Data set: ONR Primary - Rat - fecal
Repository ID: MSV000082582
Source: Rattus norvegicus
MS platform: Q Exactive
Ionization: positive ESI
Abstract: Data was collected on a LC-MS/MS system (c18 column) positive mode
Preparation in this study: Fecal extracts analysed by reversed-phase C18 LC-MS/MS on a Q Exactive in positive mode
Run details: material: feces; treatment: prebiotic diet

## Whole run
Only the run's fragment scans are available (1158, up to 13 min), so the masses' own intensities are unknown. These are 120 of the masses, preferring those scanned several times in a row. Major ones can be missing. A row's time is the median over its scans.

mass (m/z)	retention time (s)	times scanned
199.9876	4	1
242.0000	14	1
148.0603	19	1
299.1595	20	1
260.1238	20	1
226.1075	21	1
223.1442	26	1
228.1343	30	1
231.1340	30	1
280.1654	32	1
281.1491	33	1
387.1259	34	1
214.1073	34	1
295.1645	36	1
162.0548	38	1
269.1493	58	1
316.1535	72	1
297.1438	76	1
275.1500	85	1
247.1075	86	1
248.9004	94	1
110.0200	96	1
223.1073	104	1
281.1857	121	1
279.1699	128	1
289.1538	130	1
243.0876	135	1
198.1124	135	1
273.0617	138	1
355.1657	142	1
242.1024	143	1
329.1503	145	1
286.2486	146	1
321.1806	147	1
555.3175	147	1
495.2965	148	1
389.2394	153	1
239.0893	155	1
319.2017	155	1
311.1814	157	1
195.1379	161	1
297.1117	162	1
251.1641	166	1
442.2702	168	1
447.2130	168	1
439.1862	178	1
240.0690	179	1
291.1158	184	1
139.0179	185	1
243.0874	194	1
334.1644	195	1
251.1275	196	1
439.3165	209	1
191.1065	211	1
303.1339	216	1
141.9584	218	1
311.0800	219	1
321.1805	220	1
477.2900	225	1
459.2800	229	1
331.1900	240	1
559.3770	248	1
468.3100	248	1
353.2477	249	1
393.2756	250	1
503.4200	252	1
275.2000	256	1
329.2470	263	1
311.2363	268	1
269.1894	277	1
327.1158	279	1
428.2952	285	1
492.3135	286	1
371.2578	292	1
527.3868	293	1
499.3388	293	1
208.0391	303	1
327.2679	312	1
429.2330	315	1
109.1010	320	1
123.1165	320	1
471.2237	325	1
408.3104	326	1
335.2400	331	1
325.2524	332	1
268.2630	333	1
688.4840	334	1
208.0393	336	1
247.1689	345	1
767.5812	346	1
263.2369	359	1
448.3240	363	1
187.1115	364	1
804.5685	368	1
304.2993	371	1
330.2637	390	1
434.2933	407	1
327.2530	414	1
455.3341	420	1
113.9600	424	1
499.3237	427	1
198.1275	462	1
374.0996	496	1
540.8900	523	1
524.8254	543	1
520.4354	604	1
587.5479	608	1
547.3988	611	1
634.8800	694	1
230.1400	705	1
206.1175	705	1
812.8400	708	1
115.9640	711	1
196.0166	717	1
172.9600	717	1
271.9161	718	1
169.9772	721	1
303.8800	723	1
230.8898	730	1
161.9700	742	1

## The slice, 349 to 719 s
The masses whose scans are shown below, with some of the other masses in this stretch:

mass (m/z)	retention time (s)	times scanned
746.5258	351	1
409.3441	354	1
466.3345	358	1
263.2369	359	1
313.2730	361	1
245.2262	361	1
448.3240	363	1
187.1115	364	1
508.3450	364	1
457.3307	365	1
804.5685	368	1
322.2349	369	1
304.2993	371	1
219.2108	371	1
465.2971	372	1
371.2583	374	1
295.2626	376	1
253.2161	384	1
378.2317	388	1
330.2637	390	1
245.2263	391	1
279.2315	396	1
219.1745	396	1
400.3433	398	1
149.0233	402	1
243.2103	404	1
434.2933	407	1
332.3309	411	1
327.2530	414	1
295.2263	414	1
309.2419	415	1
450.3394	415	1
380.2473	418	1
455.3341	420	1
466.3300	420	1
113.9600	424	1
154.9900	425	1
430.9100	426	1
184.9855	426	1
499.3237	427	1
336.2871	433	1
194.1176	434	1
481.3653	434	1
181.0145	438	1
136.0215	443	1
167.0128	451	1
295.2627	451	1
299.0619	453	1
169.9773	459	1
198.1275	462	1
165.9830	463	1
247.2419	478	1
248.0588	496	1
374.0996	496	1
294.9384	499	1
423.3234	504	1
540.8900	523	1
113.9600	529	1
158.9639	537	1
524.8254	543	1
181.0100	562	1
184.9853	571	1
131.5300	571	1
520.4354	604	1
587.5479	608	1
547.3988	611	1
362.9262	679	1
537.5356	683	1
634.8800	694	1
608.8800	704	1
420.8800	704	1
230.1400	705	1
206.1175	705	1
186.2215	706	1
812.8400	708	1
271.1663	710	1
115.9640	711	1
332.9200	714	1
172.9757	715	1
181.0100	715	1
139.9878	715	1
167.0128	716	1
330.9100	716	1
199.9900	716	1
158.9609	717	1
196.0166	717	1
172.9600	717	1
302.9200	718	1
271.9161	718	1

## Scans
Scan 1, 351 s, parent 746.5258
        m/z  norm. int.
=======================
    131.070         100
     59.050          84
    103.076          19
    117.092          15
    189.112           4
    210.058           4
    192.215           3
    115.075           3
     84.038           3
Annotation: Likely formula C36H72O14 ([M+NH4]+, ion C36H76NO14+). Likely class: Organooxygen compounds.
Possible structures for C36H72O14 [M+NH4]+ (probability):
- 16% CC(O)COC(C)COC(C)COC(C)COC(C)COC(C)COC(C)COC(C)COC(C)COC(C)COC(C)COCCC(=O)O
- 84% other
Annotated peaks:
- 59.050 C3H7O+
- 103.076 C5H11O2+
- 117.092 C6H13O2+
- 131.070 C6H11O3+
- 189.112 C9H17O4+

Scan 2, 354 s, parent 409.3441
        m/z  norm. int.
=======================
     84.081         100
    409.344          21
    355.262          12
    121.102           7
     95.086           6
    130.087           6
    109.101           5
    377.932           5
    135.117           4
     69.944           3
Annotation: Likely formula C24H44N2O3 ([M+H]+, ion C24H45N2O3+).
Annotated peaks:
- 84.081 C5H10N+
- 95.086 C7H11+
- 109.101 C8H13+
- 121.102 C9H13+
- 130.087 C6H12NO2+
- 135.117 C10H15+
- 409.344 C24H45N2O3+ precursor

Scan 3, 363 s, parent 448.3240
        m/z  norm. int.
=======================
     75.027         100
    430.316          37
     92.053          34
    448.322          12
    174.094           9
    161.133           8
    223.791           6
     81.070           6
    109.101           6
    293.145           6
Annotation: Tentative composition C27H46NO2S+.
Possible structures for C27H47NO3S [M+H-H2O]+ (probability):
- 41% CSCCNC(=O)CCC(C)C1CCC2C3C(O)CC4CC(O)CCC4(C)C3CCC12C
- 5% CSCCNC(=O)CCC(C)C1CCC2C3CCC4CC(O)CCC4(C)C3CC(O)C12C
- 54% other
Annotated peaks:
- 75.027 C3H7S+
- 81.070 C6H9+
- 92.053 C3H10NS+
- 109.101 C8H13+
- 161.133 C12H17+
- 174.094 C8H16NOS+
- 448.322 C27H46NO2S+ precursor

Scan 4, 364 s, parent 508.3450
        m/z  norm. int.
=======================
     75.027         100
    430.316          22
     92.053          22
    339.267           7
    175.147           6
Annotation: Likely formula C29H49NO4S ([M+H]+, ion C29H50NO4S+).
Possible structures for C29H49NO4S [M+H]+ (probability):
- 12% CSCCNC(=O)CCC(C)C1CCC2C3C(OC(C)=O)CC4CC(O)CCC4(C)C3CCC12C (in silico)
- 6% CSCCNC(=O)CCC(C)C1CCC2C3C(O)CC4CC(OC(C)=O)CCC4(C)C3CCC12C (in silico)
- 82% other
Annotated peaks:
- 75.027 C3H7S+
- 92.053 C3H10NS+
- 175.147 C13H19+
- 339.267 C24H35O+

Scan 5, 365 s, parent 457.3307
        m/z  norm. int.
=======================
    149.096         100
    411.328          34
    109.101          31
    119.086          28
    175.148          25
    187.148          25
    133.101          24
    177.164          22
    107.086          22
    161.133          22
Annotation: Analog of Betulonic acid (C=C(C)C1CCC2(C(=O)O)CCC3(C)C(CCC4C5(C)CCC(=O)C(C)(C)C5CCC43C)C12); mass difference +1.9793, +O -CH2. 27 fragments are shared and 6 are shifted. Formula C29H44O4, [M+H]+. The scaffold is a hypothesis.
Annotated peaks:
- 107.086 C8H11+
- 109.101 C8H13+
- 119.086 C9H11+
- 133.101 C10H13+
- 149.096 C10H13O+
- 161.133 C12H17+
- 175.148 C13H19+
- 177.164 C13H21+
- 187.148 C14H19+
- 411.328 C28H43O2+ (loss of CH2O2)

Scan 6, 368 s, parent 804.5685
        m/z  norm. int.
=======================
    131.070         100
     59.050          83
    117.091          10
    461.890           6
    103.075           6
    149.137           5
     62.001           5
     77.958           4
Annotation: Tentative composition C39H82NO15+.
Possible structures for C39H78O15 [M+NH4]+ (probability):
- 11% CC(O)COC(C)COC(C)COC(C)COC(C)COC(C)COC(C)COC(C)COC(C)COC(C)COC(C)COC(C)COC(C)C(=O)O (in silico)
- 6% CC(O)COC(C)COC(C)COC(C)COC(C)COC(C)COC(C)COC(C)COC(C)COC(C)COC(C)COC(C)COCCC(=O)O
- 83% other
Annotated peaks:
- 59.050 C3H7O+
- 103.075 C5H11O2+
- 117.091 C6H13O2+
- 131.070 C6H11O3+

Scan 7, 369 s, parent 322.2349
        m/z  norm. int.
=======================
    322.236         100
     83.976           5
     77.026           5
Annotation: Composition C17H33NNaO3+; not identified further. This ion alone may not settle the call.

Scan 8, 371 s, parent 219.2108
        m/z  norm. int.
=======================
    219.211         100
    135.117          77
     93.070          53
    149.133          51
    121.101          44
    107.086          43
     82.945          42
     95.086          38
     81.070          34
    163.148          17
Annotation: Composition C16H27+; not identified further.
Annotated peaks:
- 81.070 C6H9+
- 93.070 C7H9+
- 95.086 C7H11+
- 107.086 C8H11+
- 121.101 C9H13+ (loss of C7H14)
- 135.117 C10H15+ (loss of C6H12)
- 149.133 C11H17+ (loss of C5H10)
- 163.148 C12H19+ (loss of C4H8)
- 219.211 C16H27+ precursor

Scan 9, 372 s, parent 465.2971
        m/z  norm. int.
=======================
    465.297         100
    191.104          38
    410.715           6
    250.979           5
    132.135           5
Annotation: Tentative composition C28H42NaO4+. This ion alone may not settle the call.
Annotated peaks:
- 191.104 C10H16NaO2+
- 465.297 C28H42NaO4+ precursor

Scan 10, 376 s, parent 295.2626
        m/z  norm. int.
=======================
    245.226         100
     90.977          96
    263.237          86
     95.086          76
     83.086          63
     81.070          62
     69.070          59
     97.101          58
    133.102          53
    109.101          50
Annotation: Likely formula C19H34O2 ([M+H]+, ion C19H35O2+).
Annotated peaks:
- 69.070 C5H9+
- 81.070 C6H9+
- 83.086 C6H11+
- 95.086 C7H11+
- 97.101 C7H13+
- 109.101 C8H13+
- 133.102 C10H13+
- 245.226 C18H29+
- 263.237 C18H31O+ (loss of CH4O)

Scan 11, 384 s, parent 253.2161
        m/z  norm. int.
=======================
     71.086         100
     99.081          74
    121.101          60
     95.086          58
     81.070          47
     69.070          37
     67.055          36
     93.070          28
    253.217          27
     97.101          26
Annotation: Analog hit: FA 18:2;O | [M+H-H2O]+ | delta -26.0157 | -C2H2. 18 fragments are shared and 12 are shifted. That gives C16H29O2+. The scaffold is a hypothesis.
Annotated peaks:
- 67.055 C5H7+
- 69.070 C5H9+
- 71.086 C5H11+
- 81.070 C6H9+
- 93.070 C7H9+
- 95.086 C7H11+
- 97.101 C7H13+
- 99.081 C6H11O+
- 121.101 C9H13+
- 253.217 C16H29O2+ precursor

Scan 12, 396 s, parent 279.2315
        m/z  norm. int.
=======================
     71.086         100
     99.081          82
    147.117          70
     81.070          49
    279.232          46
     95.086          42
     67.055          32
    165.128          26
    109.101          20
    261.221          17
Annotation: Composition C18H31O2+; not identified further. Likely class: Fatty Acyls.
Annotated peaks:
- 67.055 C5H7+
- 71.086 C5H11+
- 81.070 C6H9+
- 95.086 C7H11+
- 99.081 C6H11O+
- 109.101 C8H13+
- 147.117 C11H15+
- 165.128 C11H17O+
- 261.221 C18H29O+ (loss of H2O)
- 279.232 C18H31O2+ precursor

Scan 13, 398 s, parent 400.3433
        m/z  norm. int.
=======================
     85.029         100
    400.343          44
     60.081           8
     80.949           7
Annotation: Composition C23H46NO4+; not identified further.
Annotated peaks:
- 60.081 C3H10N+
- 85.029 C4H5O2+
- 400.343 C23H46NO4+ precursor

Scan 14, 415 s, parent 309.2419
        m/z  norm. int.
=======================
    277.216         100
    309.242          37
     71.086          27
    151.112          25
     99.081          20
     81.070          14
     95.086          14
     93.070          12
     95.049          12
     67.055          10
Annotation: Composition C19H33O3+; not identified further.
Annotated peaks:
- 67.055 C5H7+
- 71.086 C5H11+
- 81.070 C6H9+
- 93.070 C7H9+
- 95.049 C6H7O+
- 95.086 C7H11+
- 99.081 C6H11O+
- 151.112 C10H15O+
- 277.216 C18H29O2+ (loss of CH4O)
- 309.242 C19H33O3+ precursor

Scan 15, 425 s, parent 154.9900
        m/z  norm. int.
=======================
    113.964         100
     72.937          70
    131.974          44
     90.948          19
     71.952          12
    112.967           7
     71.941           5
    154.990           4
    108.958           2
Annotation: Likely inorganic or metal-containing ion.

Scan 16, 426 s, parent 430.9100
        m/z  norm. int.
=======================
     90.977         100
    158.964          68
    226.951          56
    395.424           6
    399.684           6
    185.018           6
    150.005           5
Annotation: Likely salt cluster ion.

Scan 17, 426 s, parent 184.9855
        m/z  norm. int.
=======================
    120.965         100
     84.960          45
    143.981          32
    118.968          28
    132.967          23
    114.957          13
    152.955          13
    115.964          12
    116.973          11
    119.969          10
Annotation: Likely inorganic or metal-containing ion.

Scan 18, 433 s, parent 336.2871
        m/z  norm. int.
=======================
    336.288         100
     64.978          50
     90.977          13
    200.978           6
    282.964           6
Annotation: Composition C19H39NNaO2+; not identified further. This ion alone may not settle the call.

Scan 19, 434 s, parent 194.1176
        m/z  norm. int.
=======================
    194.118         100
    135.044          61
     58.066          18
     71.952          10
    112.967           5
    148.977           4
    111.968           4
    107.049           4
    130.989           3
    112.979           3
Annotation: Likely formula C11H16NO2 ([M]+, ion C11H16NO2+).
Possible structures for C11H16NO2 [M]+ (probability):
- 48% (4-carboxyphenyl)methyl-trimethylazanium, C[N+](C)(C)Cc1ccc(C(=O)O)cc1
- 3% (3-carboxyphenyl)methyl-trimethylazanium, C[N+](C)(C)Cc1cccc(C(=O)O)c1
- 49% other
Annotated peaks:
- 58.066 C3H8N+
- 107.049 C7H7O+ (loss of C4H9NO)
- 135.044 C8H7O2+ (loss of C3H9N)
- 194.118 C11H16NO2+ precursor

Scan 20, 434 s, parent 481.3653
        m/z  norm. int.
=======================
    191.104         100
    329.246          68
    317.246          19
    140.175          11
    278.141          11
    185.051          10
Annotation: Ranked ion formulas (unconfirmed): C30H50NaO3+, score 0.13. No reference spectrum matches.

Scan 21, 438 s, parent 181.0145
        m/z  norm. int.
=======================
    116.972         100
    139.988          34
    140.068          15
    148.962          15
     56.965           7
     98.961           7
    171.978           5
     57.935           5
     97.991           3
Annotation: Likely inorganic or metal-containing ion.

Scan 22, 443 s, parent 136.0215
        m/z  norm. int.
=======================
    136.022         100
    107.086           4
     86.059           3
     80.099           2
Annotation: Tentative composition C7H6NS+.

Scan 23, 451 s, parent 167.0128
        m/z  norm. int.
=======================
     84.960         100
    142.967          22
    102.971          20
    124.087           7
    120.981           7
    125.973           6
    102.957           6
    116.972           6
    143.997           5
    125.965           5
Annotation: Likely inorganic or metal-containing ion.

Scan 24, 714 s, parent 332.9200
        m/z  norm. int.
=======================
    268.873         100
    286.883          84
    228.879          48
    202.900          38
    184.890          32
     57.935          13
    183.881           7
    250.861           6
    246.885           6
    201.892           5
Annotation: Likely inorganic or metal-containing ion.

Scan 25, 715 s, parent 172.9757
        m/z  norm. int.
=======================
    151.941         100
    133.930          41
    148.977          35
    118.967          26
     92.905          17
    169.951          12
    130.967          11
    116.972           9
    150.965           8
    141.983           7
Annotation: Likely inorganic or metal-containing ion.

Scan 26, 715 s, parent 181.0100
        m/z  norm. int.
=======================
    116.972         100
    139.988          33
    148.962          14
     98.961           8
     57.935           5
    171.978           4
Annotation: Likely inorganic or metal-containing ion.

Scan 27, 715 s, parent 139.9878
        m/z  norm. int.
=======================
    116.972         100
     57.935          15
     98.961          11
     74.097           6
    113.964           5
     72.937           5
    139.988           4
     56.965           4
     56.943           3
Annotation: Likely inorganic or metal-containing ion. This scan alone may not settle the call.

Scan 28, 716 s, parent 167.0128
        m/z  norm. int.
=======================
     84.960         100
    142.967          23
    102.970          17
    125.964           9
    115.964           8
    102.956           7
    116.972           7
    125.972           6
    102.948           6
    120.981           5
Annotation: Likely inorganic or metal-containing ion.

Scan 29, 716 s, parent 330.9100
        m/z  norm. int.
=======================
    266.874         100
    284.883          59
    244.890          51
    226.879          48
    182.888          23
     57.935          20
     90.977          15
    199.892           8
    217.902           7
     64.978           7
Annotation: Likely inorganic or metal-containing ion.

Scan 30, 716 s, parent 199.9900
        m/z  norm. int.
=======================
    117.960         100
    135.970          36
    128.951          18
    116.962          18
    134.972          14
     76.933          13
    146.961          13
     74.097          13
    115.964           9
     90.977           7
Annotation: Likely inorganic or metal-containing ion.

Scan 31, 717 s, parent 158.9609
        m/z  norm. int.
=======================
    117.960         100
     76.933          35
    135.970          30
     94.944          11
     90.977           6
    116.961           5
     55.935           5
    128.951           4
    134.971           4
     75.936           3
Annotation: Likely inorganic or metal-containing ion.

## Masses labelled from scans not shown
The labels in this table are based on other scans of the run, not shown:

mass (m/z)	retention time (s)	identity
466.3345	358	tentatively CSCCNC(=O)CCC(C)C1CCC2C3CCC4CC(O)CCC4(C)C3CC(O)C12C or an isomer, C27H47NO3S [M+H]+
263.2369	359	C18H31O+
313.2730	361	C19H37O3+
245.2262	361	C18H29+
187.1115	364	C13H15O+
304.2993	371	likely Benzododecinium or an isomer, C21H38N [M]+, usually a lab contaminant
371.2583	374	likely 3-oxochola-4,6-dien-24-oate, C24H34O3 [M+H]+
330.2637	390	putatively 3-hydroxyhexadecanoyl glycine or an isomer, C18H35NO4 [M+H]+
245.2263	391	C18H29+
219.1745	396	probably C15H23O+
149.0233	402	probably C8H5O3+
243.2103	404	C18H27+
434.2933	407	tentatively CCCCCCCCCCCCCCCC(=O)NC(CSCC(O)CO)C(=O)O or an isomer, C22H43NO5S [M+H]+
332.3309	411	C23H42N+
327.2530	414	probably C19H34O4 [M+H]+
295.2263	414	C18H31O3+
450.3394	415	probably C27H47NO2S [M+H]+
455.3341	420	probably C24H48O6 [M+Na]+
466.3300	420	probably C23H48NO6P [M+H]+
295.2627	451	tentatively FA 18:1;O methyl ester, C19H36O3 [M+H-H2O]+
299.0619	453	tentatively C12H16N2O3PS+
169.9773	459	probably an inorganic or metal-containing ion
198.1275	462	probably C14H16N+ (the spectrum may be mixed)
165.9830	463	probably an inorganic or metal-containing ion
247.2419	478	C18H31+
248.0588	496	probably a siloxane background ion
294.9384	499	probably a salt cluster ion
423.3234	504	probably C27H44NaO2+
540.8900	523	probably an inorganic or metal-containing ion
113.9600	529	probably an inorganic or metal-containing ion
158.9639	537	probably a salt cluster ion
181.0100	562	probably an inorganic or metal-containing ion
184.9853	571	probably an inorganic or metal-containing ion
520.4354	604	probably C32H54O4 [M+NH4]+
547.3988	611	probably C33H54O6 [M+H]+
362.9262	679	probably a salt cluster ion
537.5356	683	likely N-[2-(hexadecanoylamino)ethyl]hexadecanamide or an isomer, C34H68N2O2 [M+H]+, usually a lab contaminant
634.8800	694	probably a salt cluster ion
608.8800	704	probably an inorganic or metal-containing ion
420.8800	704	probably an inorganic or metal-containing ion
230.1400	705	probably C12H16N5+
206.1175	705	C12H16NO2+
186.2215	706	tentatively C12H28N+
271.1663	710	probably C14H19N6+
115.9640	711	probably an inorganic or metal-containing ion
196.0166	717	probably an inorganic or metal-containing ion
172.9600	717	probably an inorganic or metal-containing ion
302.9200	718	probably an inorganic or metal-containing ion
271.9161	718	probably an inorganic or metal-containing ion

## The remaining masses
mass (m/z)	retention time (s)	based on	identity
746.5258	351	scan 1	probably C36H72O14 [M+NH4]+
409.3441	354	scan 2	probably C24H44N2O3 [M+H]+
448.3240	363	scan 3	tentatively C27H46NO2S+
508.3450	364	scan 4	probably C29H49NO4S [M+H]+
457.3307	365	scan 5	probably C29H44O4 [M+H]+
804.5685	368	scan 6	tentatively C39H82NO15+
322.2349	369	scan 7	probably C17H33NNaO3+
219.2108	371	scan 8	C16H27+
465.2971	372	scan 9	tentatively C28H42NaO4+
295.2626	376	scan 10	probably C19H34O2 [M+H]+
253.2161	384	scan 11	C16H29O2+
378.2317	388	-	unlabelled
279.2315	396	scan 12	C18H31O2+
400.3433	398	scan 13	C23H46NO4+
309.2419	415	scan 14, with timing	probably [M+H-H2O]+ of the molecule that gives 327.2530 (C19H34O4)
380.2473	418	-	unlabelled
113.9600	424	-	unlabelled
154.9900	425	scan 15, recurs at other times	probably an inorganic or metal-containing ion (perhaps background, or a peak's tail)
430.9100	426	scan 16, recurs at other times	probably a salt cluster ion (perhaps background, or a peak's tail)
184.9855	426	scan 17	probably an inorganic or metal-containing ion
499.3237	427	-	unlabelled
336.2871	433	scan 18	probably C19H39NNaO2+
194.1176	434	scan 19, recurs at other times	probably C11H16NO2 [M]+ (perhaps background, or a peak's tail)
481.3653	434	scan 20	unlabelled
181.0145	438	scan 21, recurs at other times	probably an inorganic or metal-containing ion (perhaps background, or a peak's tail)
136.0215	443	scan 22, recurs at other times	tentatively C7H6NS+ (perhaps background, or a peak's tail)
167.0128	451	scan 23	probably an inorganic or metal-containing ion
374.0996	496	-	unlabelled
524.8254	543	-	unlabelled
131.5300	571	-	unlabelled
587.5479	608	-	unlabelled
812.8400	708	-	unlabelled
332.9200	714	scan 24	probably an inorganic or metal-containing ion
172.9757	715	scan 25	probably an inorganic or metal-containing ion
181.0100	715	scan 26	probably an inorganic or metal-containing ion
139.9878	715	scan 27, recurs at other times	probably an inorganic or metal-containing ion (perhaps background, or a peak's tail)
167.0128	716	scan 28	probably an inorganic or metal-containing ion
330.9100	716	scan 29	probably an inorganic or metal-containing ion
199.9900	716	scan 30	probably an inorganic or metal-containing ion
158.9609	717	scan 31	probably an inorganic or metal-containing ion

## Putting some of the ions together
- At 414 s, 2 masses probably come from one molecule, C19H34O4: 327.2530 [M+H]+ and 309.2419 [M+H-H2O]+.